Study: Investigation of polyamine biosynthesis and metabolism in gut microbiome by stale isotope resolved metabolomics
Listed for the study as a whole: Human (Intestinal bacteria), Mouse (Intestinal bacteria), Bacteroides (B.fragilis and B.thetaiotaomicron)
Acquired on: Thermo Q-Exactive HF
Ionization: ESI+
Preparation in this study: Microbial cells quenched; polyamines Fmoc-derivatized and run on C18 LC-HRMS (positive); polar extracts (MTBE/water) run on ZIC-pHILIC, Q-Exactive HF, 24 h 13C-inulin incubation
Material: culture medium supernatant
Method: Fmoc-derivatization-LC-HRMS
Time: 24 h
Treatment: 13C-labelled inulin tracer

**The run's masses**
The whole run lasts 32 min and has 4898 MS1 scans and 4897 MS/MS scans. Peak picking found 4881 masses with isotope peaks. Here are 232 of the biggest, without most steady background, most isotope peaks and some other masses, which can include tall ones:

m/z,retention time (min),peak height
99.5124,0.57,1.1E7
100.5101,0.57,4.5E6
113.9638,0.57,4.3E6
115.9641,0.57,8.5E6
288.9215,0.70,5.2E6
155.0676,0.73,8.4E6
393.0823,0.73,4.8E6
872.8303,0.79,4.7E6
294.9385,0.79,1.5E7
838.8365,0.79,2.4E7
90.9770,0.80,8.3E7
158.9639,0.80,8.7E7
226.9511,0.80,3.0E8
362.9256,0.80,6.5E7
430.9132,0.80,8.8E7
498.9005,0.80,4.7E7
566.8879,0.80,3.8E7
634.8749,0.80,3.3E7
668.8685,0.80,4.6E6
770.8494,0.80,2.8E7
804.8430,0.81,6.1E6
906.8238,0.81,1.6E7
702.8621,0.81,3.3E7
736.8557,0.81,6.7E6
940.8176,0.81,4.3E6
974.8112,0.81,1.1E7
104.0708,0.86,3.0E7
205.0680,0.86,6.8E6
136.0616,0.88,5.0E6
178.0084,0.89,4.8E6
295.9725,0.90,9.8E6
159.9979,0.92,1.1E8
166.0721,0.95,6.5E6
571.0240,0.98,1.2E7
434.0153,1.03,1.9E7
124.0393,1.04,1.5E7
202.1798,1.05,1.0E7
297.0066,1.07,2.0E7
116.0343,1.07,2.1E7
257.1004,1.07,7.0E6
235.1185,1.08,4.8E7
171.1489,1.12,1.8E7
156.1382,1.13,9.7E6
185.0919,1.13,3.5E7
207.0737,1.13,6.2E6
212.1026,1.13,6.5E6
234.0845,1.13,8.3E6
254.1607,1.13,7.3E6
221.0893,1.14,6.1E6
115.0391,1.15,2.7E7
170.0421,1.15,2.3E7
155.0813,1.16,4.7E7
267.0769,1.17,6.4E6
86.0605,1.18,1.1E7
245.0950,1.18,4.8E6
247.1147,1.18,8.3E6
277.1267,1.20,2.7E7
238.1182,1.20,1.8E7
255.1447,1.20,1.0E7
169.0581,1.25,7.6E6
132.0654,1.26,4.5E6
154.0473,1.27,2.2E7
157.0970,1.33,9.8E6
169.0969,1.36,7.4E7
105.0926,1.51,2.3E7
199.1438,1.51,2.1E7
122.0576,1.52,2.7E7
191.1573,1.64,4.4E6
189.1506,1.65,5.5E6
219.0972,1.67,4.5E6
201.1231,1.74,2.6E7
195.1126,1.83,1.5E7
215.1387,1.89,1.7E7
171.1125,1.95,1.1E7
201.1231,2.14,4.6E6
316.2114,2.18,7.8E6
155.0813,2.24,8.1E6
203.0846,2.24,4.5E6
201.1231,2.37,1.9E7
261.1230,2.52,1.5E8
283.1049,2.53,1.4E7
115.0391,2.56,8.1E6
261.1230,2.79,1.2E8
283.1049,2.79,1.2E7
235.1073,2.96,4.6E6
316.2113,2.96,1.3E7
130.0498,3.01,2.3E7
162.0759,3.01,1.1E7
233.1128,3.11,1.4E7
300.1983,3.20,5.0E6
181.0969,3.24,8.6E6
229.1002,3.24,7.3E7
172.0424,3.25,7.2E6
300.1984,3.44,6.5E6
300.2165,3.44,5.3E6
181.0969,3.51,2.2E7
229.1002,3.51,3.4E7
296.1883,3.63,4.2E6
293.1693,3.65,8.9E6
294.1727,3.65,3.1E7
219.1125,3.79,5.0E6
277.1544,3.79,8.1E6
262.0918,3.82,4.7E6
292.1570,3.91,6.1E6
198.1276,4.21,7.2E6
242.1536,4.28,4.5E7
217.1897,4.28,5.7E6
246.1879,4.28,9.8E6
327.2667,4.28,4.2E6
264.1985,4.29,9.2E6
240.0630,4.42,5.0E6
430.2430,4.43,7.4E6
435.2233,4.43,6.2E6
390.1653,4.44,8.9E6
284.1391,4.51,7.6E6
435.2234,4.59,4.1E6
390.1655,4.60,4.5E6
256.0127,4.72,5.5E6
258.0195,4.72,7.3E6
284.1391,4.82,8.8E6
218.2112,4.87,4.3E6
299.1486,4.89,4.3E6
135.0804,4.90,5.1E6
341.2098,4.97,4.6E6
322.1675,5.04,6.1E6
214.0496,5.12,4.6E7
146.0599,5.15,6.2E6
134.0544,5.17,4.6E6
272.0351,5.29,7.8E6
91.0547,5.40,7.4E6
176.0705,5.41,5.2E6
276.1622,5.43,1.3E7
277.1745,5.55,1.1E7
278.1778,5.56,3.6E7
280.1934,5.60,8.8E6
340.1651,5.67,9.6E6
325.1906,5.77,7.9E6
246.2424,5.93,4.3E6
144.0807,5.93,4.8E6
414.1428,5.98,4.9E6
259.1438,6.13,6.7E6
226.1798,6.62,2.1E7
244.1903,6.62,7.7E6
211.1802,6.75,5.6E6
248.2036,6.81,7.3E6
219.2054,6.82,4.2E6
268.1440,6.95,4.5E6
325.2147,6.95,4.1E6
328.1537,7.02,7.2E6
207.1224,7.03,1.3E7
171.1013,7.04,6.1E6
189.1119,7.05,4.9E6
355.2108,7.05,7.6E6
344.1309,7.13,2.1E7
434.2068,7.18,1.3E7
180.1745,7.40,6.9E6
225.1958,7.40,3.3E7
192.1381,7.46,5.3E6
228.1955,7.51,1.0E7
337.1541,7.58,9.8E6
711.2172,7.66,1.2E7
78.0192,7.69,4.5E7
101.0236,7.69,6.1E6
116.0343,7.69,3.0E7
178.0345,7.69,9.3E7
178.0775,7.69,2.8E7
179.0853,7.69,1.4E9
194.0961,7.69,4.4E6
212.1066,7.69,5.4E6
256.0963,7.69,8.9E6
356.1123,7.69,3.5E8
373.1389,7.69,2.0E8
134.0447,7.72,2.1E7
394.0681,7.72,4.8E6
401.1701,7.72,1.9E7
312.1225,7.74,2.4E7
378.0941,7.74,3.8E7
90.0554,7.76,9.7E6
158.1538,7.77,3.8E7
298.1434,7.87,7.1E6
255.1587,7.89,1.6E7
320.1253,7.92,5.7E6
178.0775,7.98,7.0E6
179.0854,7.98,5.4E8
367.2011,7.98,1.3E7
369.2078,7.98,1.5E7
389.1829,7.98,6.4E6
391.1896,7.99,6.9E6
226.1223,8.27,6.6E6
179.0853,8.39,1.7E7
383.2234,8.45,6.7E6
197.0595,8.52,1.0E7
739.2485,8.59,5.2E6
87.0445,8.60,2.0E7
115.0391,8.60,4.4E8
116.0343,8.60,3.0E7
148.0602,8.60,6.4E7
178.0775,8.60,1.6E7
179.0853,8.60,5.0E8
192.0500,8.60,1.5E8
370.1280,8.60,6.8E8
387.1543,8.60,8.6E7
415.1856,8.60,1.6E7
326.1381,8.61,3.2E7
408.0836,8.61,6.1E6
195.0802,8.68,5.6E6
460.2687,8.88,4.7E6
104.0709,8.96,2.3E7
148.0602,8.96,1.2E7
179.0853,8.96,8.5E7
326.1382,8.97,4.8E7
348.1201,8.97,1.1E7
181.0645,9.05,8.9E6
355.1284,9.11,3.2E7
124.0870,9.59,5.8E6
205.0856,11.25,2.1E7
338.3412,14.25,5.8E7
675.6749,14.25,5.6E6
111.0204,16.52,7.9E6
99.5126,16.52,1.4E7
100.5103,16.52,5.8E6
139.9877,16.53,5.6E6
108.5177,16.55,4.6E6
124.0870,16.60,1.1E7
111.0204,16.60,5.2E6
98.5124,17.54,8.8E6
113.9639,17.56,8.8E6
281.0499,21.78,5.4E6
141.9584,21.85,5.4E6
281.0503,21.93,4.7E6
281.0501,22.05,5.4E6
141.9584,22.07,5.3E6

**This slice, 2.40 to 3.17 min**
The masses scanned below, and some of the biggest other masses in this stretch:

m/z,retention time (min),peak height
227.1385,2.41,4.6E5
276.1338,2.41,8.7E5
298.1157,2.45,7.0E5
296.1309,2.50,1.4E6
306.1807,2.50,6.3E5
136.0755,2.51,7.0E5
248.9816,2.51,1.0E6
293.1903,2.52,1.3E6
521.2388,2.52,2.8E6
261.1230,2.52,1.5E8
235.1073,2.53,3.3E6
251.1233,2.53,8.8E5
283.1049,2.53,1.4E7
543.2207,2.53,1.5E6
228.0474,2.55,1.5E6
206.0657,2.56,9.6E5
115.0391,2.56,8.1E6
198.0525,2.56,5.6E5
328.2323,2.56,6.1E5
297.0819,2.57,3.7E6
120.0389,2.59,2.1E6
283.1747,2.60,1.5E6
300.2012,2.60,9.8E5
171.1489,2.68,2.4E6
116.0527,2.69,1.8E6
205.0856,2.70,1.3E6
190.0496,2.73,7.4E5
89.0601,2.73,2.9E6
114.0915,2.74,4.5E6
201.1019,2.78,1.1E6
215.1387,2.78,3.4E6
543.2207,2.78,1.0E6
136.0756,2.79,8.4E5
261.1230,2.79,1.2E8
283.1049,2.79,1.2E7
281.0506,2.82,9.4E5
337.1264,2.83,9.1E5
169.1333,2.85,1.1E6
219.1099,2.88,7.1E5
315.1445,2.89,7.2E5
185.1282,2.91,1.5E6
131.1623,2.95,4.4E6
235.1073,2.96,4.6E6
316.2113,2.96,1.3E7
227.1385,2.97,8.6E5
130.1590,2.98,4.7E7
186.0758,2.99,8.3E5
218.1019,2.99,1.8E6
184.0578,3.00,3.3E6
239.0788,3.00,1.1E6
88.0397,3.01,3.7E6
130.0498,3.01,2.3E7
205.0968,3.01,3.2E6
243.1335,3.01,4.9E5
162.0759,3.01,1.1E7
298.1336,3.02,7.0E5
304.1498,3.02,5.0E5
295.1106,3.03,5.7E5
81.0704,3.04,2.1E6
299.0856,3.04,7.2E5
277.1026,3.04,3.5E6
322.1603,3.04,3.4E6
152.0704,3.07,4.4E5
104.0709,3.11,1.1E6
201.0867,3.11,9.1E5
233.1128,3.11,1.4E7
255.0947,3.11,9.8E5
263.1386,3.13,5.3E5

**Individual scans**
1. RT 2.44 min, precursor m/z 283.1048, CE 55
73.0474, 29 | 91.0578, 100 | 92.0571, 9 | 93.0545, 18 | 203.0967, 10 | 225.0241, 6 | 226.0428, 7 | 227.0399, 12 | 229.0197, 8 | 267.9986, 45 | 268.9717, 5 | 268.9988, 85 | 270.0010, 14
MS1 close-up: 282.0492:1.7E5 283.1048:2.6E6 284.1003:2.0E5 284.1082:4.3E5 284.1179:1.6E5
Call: Composition C14H16N2NaO3+; not identified further. This ion alone may not settle the call. Some main peaks are unassigned, so the spectrum may be mixed.

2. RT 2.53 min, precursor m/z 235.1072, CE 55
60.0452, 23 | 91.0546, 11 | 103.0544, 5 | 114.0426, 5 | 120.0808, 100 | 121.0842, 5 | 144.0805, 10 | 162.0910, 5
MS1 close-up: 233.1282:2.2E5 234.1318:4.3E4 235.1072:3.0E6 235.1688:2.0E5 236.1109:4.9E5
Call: [M+H]+ of C12H14N2O3; a weak lead is CYCLO(-PHE-SER), O=C1NC(Cc2ccccc2)C(=O)NC1CO or something close to it.
Peak assignments: 162.0910: C10H12NO+ loss of C2H3NO2 | 144.0805: C10H10N+ loss of C2H5NO3 | 120.0808: C8H10N+ | 103.0544: C8H7+ | 91.0546: C7H7+ | 60.0452: C2H6NO+

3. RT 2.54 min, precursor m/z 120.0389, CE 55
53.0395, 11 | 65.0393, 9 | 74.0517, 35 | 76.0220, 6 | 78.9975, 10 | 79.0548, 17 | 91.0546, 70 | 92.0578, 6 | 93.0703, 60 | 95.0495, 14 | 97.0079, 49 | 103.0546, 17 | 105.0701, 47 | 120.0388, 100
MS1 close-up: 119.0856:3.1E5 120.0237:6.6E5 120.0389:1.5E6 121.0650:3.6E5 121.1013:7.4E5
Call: No confident formula. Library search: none.

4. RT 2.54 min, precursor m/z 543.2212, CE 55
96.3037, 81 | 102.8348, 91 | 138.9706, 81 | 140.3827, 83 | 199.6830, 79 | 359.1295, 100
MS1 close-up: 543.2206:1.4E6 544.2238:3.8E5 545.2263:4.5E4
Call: Composition C28H32N4NaO6+; not identified further. This ion alone may not settle the call. Some main peaks are unassigned, so the spectrum may be mixed.

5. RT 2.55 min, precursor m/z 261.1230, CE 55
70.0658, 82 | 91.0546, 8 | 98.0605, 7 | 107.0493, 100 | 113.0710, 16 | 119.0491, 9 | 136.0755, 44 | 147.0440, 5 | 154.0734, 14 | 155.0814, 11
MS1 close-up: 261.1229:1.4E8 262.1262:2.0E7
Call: [M+H]+ of cyclo(tyrosyl-prolyl) (C14H16N2O3); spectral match. O=C1C(Cc2ccc(O)cc2)N=C(O)C2CCCN12.
Peak assignments: 155.0814: C7H11N2O2+ (piece *C1N=C(O)C2CCCN2C1=O) | 154.0734: C7H10N2O2+• | 147.0440: C9H7O2+ | 136.0755: C8H10NO+ tyrosine immonium | 119.0491: C8H7O+ | 113.0710: C5H9N2O+ | 107.0493: C7H7O+ hydroxybenzyl | 98.0605: C5H8NO+ | 91.0546: C7H7+ benzyl/tropylium | 70.0658: C4H8N+ pyrrolinium (proline/pyrrolidine immonium)

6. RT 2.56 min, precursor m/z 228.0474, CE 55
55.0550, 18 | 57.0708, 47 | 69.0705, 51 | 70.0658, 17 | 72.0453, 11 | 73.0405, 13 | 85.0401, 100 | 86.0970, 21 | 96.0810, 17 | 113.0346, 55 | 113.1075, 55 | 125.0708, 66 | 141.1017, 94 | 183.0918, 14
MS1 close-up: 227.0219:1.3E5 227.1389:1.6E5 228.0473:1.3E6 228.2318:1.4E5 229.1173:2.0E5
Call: No confident formula. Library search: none.

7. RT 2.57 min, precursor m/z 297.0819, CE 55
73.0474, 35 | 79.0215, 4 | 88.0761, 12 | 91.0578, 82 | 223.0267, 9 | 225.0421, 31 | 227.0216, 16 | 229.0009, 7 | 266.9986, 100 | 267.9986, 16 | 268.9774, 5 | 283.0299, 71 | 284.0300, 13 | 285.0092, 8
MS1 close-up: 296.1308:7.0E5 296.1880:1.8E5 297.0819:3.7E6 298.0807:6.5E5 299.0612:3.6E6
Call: Likely siloxane background ion.

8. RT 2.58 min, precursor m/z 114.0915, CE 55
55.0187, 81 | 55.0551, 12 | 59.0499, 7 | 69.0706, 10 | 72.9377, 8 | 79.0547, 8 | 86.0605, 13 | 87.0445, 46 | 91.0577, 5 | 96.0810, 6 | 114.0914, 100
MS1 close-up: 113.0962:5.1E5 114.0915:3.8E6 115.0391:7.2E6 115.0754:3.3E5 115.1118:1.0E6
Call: Ion C6H12NO+, likely [M+H]+ of C6H11NO; structure open.
Peak assignments: 114.0914: precursor | 96.0810: C6H10N+ loss of H2O | 86.0605: C4H8NO+ loss of C2H4 | 79.0547: C6H7+ loss of H2O + NH3 | 69.0706: C5H9+ loss of CH3NO | 59.0499: C3H7O+ loss of C3H5N | 55.0551: C4H7+ loss of C2H5NO | 55.0187: C3H3O+ loss of C3H9N

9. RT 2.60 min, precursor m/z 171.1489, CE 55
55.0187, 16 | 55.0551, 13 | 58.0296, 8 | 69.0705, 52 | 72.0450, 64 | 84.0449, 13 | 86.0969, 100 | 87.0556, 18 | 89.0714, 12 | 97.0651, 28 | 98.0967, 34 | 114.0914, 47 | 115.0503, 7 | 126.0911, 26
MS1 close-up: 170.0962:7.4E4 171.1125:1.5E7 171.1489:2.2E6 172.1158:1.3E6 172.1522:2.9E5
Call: Ion C9H19N2O+, likely [M+H]+ of C9H18N2O; structure open. The spectrum may be mixed.
Peak assignments: 126.0911: C7H12NO+ loss of C2H7N | 114.0914: C6H12NO+ loss of C3H7N | 98.0967: C6H12N+ loss of C3H7NO | 97.0651: C6H9O+ loss of C3H10N2 | 89.0714: C3H9N2O+ loss of C6H10 | 87.0556: C3H7N2O+ loss of C6H12 | 86.0969: C5H12N+ loss of C4H7NO | 84.0449: C4H6NO+ loss of C5H13N | 72.0450: C3H6NO+ loss of C6H13N | 69.0705: C5H9+ | 58.0296: C2H4NO+ | 55.0551: C4H7+ | 55.0187: C3H3O+

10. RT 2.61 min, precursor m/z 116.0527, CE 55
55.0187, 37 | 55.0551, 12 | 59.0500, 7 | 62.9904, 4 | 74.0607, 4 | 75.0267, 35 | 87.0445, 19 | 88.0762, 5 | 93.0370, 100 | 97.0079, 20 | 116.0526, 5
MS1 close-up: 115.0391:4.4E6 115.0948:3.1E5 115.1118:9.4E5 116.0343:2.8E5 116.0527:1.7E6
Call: Ion formula probably C5H10NS+. Some main peaks are unassigned, so the spectrum may be mixed.

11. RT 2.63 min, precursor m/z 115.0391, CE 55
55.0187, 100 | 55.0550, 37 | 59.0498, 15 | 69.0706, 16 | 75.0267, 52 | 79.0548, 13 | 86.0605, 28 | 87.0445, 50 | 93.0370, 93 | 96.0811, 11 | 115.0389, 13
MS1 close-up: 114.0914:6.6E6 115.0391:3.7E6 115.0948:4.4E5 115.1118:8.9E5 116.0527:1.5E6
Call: Losses from the precursor: CO to 87.0445, C2H4O2 to 55.0187. Fragments with one fitting formula: 87.0445 C4H7O2+. No confident formula. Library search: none.

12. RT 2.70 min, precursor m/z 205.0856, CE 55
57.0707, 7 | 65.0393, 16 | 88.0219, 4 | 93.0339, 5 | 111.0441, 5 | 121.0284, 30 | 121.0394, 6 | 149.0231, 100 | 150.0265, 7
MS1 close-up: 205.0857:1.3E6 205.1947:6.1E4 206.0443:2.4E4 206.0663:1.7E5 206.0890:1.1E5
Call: [M+H-H2O]+ of C12H14O4; probably Monobutyl phthalate, CCCCOC(=O)c1ccccc1C(=O)O or a near isomer. Likely class: Benzene and substituted derivatives.
Structure candidates for C12H14O4 [M+H-H2O]+, most likely first: Monobutyl phthalate, CCCCOC(=O)c1ccccc1C(=O)O: 0.35 | something else: 0.65
Peak assignments: 149.0231: C8H5O3+ loss of C4H8 | 121.0284: C7H5O2+ loss of C5H8O | 111.0441: C6H7O2+ loss of C6H6O | 93.0339: C6H5O+ | 65.0393: C5H5+ | 57.0707: C4H9+

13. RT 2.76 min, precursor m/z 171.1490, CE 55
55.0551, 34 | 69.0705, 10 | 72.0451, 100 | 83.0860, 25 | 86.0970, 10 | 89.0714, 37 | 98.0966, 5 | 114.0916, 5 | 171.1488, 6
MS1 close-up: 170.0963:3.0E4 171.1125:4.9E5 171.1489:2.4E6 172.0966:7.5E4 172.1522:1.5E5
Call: Ion C9H19N2O+, likely [M+H]+ of C9H18N2O; structure open.
Structure candidates for C9H18N2O [M+H]+, most likely first: 3-Cyclohexyl-1,1-dimethylurea, CN(C)C(=O)NC1CCCCC1: 0.25 | something else: 0.75
Peak assignments: 171.1488: precursor | 114.0916: C6H12NO+ loss of C3H7N | 98.0966: C6H12N+ loss of C3H7NO | 89.0714: C3H9N2O+ loss of C6H10 | 86.0970: C5H12N+ loss of C4H7NO | 83.0860: C6H11+ loss of C3H8N2O | 72.0451: C3H6NO+ loss of C6H13N | 69.0705: C5H9+ | 55.0551: C4H7+

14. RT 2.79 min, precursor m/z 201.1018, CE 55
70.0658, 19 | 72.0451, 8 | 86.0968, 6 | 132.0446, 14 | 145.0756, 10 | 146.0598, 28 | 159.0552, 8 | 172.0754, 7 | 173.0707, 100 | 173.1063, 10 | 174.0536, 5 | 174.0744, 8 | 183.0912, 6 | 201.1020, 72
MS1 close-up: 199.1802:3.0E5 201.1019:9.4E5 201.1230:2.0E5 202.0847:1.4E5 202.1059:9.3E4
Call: Ion formula probably C12H13N2O+.
Peak assignments: 201.1020: precursor | 183.0912: C12H11N2+ loss of H2O | 173.0707: C10H9N2O+ loss of C2H4 | 172.0754: C11H10NO+ loss of CH3N | 159.0552: C9H7N2O+ loss of C3H6 | 146.0598: C9H8NO+ loss of C3H5N | 145.0756: C9H9N2+ loss of C3H4O | 132.0446: C8H6NO+ loss of C4H7N | 72.0451: C3H6NO+ | 70.0658: C4H8N+

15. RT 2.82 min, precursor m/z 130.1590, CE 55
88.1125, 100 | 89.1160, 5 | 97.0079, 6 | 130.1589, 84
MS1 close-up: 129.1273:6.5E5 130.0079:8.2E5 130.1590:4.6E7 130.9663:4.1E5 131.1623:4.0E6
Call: Composition C8H20N+; not identified further.
Peak assignments: 130.1589: precursor | 88.1125: C5H14N+ loss of C3H6

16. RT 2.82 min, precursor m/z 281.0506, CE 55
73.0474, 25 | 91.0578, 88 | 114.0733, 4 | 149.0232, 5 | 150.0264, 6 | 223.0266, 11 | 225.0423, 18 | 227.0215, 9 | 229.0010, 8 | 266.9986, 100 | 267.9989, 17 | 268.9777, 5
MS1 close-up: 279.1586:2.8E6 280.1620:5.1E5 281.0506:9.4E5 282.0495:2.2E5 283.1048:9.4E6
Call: Likely siloxane background ion.

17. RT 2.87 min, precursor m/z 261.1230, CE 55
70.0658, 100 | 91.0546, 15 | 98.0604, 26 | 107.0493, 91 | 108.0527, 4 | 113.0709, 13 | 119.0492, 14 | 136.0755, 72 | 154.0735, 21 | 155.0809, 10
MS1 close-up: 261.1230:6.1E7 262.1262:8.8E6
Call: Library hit: cyclo(tyrosyl-prolyl); C14H16N2O3; [M+H]+; O=C1C(Cc2ccc(O)cc2)N=C(O)C2CCCN12. Stereochemistry is not determined.
Peak assignments: 155.0809: C7H11N2O2+ (piece *C1N=C(O)C2CCCN2C1=O) | 154.0735: C7H10N2O2+• | 136.0755: C8H10NO+ tyrosine immonium | 119.0492: C8H7O+ | 113.0709: C5H9N2O+ | 107.0493: C7H7O+ hydroxybenzyl | 98.0604: C5H8NO+ | 91.0546: C7H7+ benzyl/tropylium | 70.0658: C4H8N+ pyrrolinium (proline/pyrrolidine immonium)

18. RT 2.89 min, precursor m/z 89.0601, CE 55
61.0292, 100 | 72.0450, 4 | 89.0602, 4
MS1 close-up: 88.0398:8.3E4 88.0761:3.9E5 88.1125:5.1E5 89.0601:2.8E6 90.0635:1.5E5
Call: Ion C4H9O2+, likely [M+H]+ of C4H8O2; structure open.
Structure candidates for C4H8O2 [M+H]+, most likely first: Ethyl acetate, CCOC(C)=O: 0.41 | 2-methoxy-3-methyloxirane, COC1OC1C: 0.05 | 2-methyloxetan-2-ol, CC1(O)CCO1: 0.04 | something else: 0.50
Peak assignments: 89.0602: precursor | 61.0292: C2H5O2+ loss of C2H4

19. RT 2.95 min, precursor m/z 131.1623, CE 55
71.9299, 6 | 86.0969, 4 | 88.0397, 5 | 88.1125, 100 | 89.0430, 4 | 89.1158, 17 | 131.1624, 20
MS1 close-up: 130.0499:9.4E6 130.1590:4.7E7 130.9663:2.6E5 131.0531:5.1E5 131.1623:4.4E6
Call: Composition C8H20N+; not identified further. Likely class: Organonitrogen compounds. What was isolated is the M+1 isotope of that ion.

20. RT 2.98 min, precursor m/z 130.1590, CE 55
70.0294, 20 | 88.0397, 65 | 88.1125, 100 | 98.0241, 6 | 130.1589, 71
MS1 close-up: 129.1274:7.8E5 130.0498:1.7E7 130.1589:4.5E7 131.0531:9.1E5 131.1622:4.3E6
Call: Losses from the precursor: C3H6 to 88.1125. Fragments with one fitting formula: 88.1125 C5H14N+. No confident formula. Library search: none.

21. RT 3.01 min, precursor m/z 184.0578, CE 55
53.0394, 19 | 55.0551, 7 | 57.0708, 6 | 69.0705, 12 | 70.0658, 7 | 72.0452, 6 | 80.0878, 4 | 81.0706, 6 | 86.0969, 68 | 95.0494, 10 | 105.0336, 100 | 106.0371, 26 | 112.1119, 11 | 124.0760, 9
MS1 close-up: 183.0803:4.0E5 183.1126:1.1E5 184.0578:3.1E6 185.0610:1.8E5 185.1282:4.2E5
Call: Composition C6H11NNaO4+; not identified further. This ion alone may not settle the call. Some main peaks are unassigned, so the spectrum may be mixed.

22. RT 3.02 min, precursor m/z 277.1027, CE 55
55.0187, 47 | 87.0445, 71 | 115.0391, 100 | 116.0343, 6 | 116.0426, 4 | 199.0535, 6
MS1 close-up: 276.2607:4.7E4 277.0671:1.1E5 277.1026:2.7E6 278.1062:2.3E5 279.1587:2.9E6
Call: Ion formula probably C10H17N2O7+.
Peak assignments: 116.0343: C4H6NO3+ | 115.0391: C5H7O3+ | 87.0445: C4H7O2+ | 55.0187: C3H3O+

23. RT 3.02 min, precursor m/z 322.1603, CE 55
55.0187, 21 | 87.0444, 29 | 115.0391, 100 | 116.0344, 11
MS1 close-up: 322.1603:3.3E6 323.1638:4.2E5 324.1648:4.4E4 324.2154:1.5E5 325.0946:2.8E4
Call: Formula candidates: C12H24N3O7+ 0.78. Top candidate: [M+H]+ of C12H23N3O7. If C12H24N3O7+: peaks explained: 116.0344 C4H6NO3+, 115.0391 C5H7O3+, 87.0444 C4H7O2+, 55.0187 C3H3O+. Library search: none.

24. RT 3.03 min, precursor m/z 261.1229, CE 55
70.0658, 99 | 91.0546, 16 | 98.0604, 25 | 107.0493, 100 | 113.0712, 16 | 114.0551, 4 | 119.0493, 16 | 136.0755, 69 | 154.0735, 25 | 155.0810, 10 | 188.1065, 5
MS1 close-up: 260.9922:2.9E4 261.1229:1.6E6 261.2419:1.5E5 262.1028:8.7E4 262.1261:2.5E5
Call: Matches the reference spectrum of cyclo(tyrosyl-prolyl). Formula C14H16N2O3, ion [M+H]+, structure O=C1C(Cc2ccc(O)cc2)N=C(O)C2CCCN12.
Peak assignments: 188.1065: C12H14NO+ loss of C2H3NO2 | 155.0810: C7H11N2O2+ (piece *C1N=C(O)C2CCCN2C1=O) | 154.0735: C7H10N2O2+• | 136.0755: C8H10NO+ tyrosine immonium | 119.0493: C8H7O+ | 114.0551: C5H8NO2+ | 113.0712: C5H9N2O+ | 107.0493: C7H7O+ hydroxybenzyl | 98.0604: C5H8NO+ | 91.0546: C7H7+ benzyl/tropylium | 70.0658: C4H8N+ pyrrolinium (proline/pyrrolidine immonium)

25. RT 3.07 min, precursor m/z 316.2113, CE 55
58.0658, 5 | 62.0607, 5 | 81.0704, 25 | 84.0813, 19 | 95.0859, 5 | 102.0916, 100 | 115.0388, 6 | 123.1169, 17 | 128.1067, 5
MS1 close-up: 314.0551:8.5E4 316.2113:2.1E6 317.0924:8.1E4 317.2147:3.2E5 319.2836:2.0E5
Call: Ion C16H30NO5+, likely [M+H]+ of C16H29NO5; structure open.
Peak assignments: 128.1067: C7H14NO+ | 123.1169: C9H15+ | 115.0388: C5H7O3+ | 102.0916: C5H12NO+ | 95.0859: C7H11+ | 84.0813: C5H10N+ | 81.0704: C6H9+ | 62.0607: C2H8NO+ | 58.0658: C3H8N+

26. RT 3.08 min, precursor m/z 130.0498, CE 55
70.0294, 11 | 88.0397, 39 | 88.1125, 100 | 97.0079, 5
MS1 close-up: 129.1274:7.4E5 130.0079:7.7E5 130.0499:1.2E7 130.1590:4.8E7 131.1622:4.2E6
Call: Ion formula probably C5H8NO3+. May be an in-source fragment. The spectrum may be mixed.

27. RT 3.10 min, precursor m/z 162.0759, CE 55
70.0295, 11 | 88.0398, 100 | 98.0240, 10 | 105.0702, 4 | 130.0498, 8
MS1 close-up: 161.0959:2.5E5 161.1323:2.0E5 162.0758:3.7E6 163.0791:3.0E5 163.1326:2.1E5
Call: Ion C6H12NO4+, likely [M+H]+ of C6H11NO4; structure open.
Structure candidates for C6H11NO4 [M+H]+, most likely first: methyl 3-(methoxycarbonylamino)propanoate, COC(=O)CCNC(=O)OC: 0.44 | something else: 0.56
Peak assignments: 130.0498: C5H8NO3+ loss of CH4O | 98.0240: C4H4NO2+ | 88.0398: C3H6NO2+ loss of C3H6O2 | 70.0295: C3H4NO+ loss of C3H8O3

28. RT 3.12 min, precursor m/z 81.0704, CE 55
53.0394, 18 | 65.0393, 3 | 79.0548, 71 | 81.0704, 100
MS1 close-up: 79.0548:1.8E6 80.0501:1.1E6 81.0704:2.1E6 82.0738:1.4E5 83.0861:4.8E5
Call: Losses from the precursor: C2H4 to 53.0394. Fragments with one fitting formula: 79.0548 C6H7+. No confident formula. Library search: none.

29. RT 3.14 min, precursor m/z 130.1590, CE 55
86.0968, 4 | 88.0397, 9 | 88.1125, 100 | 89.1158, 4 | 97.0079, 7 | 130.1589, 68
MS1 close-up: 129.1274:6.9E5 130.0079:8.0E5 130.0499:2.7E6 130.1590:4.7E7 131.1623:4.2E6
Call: Composition C8H20N+; not identified further.
Peak assignments: 130.1589: precursor | 88.1125: C5H14N+ loss of C3H6 | 86.0968: C5H12N+ loss of C3H8

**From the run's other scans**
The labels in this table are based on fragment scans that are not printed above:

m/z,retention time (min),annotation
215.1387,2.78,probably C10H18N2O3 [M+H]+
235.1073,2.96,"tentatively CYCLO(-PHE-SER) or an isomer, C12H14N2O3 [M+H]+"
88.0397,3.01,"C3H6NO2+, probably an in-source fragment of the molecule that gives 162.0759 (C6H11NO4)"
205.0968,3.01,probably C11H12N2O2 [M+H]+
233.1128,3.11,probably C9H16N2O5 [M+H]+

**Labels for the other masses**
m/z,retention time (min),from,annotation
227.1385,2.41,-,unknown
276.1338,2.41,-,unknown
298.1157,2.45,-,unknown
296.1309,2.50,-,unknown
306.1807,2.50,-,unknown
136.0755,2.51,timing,probably an in-source fragment of the molecule that gives 261.1230 (putatively cyclo(tyrosyl-prolyl))
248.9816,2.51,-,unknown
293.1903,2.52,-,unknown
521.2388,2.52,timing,probably [2M+H]+ of the molecule that gives 261.1230 (putatively cyclo(tyrosyl-prolyl))
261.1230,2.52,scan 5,"putatively cyclo(tyrosyl-prolyl), C14H16N2O3 [M+H]+"
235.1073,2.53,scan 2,"tentatively CYCLO(-PHE-SER) or an isomer, C12H14N2O3 [M+H]+"
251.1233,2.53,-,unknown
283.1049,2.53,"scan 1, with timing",probably [M+Na]+ of the molecule that gives 261.1230 (putatively cyclo(tyrosyl-prolyl))
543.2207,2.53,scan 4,probably C28H32N4NaO6+ (the spectrum may be mixed)
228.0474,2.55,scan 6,unknown
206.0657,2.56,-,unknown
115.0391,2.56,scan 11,unknown
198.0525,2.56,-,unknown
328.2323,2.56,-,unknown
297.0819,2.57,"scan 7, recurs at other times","probably a siloxane background ion (perhaps background, or a peak's tail)"
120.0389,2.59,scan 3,unknown
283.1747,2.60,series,"probably an ethoxylated polymer, in a series 44.026 Da apart in neutral mass"
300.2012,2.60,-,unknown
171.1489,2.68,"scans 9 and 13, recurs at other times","probably C9H18N2O [M+H]+ (the spectrum may be mixed) (perhaps background, or a peak's tail)"
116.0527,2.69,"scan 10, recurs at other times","tentatively C5H10NS+ (the spectrum may be mixed) (perhaps background, or a peak's tail)"
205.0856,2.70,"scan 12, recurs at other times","likely Monobutyl phthalate or an isomer, C12H14O4 [M+H-H2O]+, usually a lab contaminant (perhaps background, or a peak's tail)"
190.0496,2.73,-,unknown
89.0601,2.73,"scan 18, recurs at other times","probably C4H8O2 [M+H]+ (perhaps background, or a peak's tail)"
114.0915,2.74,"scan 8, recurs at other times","probably C6H11NO [M+H]+ (perhaps background, or a peak's tail)"
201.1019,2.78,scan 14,tentatively C12H13N2O+
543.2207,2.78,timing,probably [2M+Na]+ of the molecule that gives 261.1230 (putatively cyclo(tyrosyl-prolyl))
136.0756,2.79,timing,probably an in-source fragment of the molecule that gives 261.1230 (putatively cyclo(tyrosyl-prolyl))
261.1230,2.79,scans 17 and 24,"putatively cyclo(tyrosyl-prolyl), C14H16N2O3 [M+H]+"
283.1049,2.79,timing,probably [M+Na]+ of the molecule that gives 261.1230 (putatively cyclo(tyrosyl-prolyl))
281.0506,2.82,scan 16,probably a siloxane background ion
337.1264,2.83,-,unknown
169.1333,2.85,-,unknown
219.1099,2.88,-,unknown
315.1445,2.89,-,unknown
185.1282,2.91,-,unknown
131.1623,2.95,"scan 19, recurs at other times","perhaps an isotope peak of C8H20N+ (perhaps background, or a peak's tail)"
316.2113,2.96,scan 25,probably C16H29NO5 [M+H]+
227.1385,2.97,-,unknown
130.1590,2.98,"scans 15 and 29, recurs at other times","C8H20N+ (perhaps background, or a peak's tail)"
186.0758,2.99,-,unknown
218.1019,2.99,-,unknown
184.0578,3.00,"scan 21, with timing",probably [M+Na]+ of the molecule that gives 162.0759 (C6H11NO4)
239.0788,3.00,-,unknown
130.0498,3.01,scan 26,tentatively C5H8NO3+ (the spectrum may be mixed)
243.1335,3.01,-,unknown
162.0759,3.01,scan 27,probably C6H11NO4 [M+H]+
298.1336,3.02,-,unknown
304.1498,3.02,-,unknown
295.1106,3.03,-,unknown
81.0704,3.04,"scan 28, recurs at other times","unknown (perhaps background, or a peak's tail)"
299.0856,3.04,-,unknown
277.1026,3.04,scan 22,tentatively C10H17N2O7+
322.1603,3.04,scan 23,unknown
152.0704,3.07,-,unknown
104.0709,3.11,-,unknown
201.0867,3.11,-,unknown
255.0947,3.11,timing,probably [M+Na]+ of the molecule that gives 233.1128 (C9H16N2O5)
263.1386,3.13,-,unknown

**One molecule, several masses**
- At 2.52 min, 4 masses probably come from one molecule, putatively cyclo(tyrosyl-prolyl) (C14H16N2O3): 261.1230 [M+H]+, 283.1049 [M+Na]+, 521.2388 [2M+H]+ and 136.0755 fragment.
- At 2.79 min, 4 masses probably come from one molecule, putatively cyclo(tyrosyl-prolyl) (C14H16N2O3): 261.1230 [M+H]+, 283.1049 [M+Na]+, 543.2207 [2M+Na]+ and 136.0756 fragment.
- At 3.01 min, 3 masses probably come from one molecule, C6H11NO4: 162.0759 [M+H]+, 184.0578 [M+Na]+ and 88.0397 fragment.
- At 3.11 min, 2 masses probably come from one molecule, C9H16N2O5: 233.1128 [M+H]+ and 255.0947 [M+Na]+.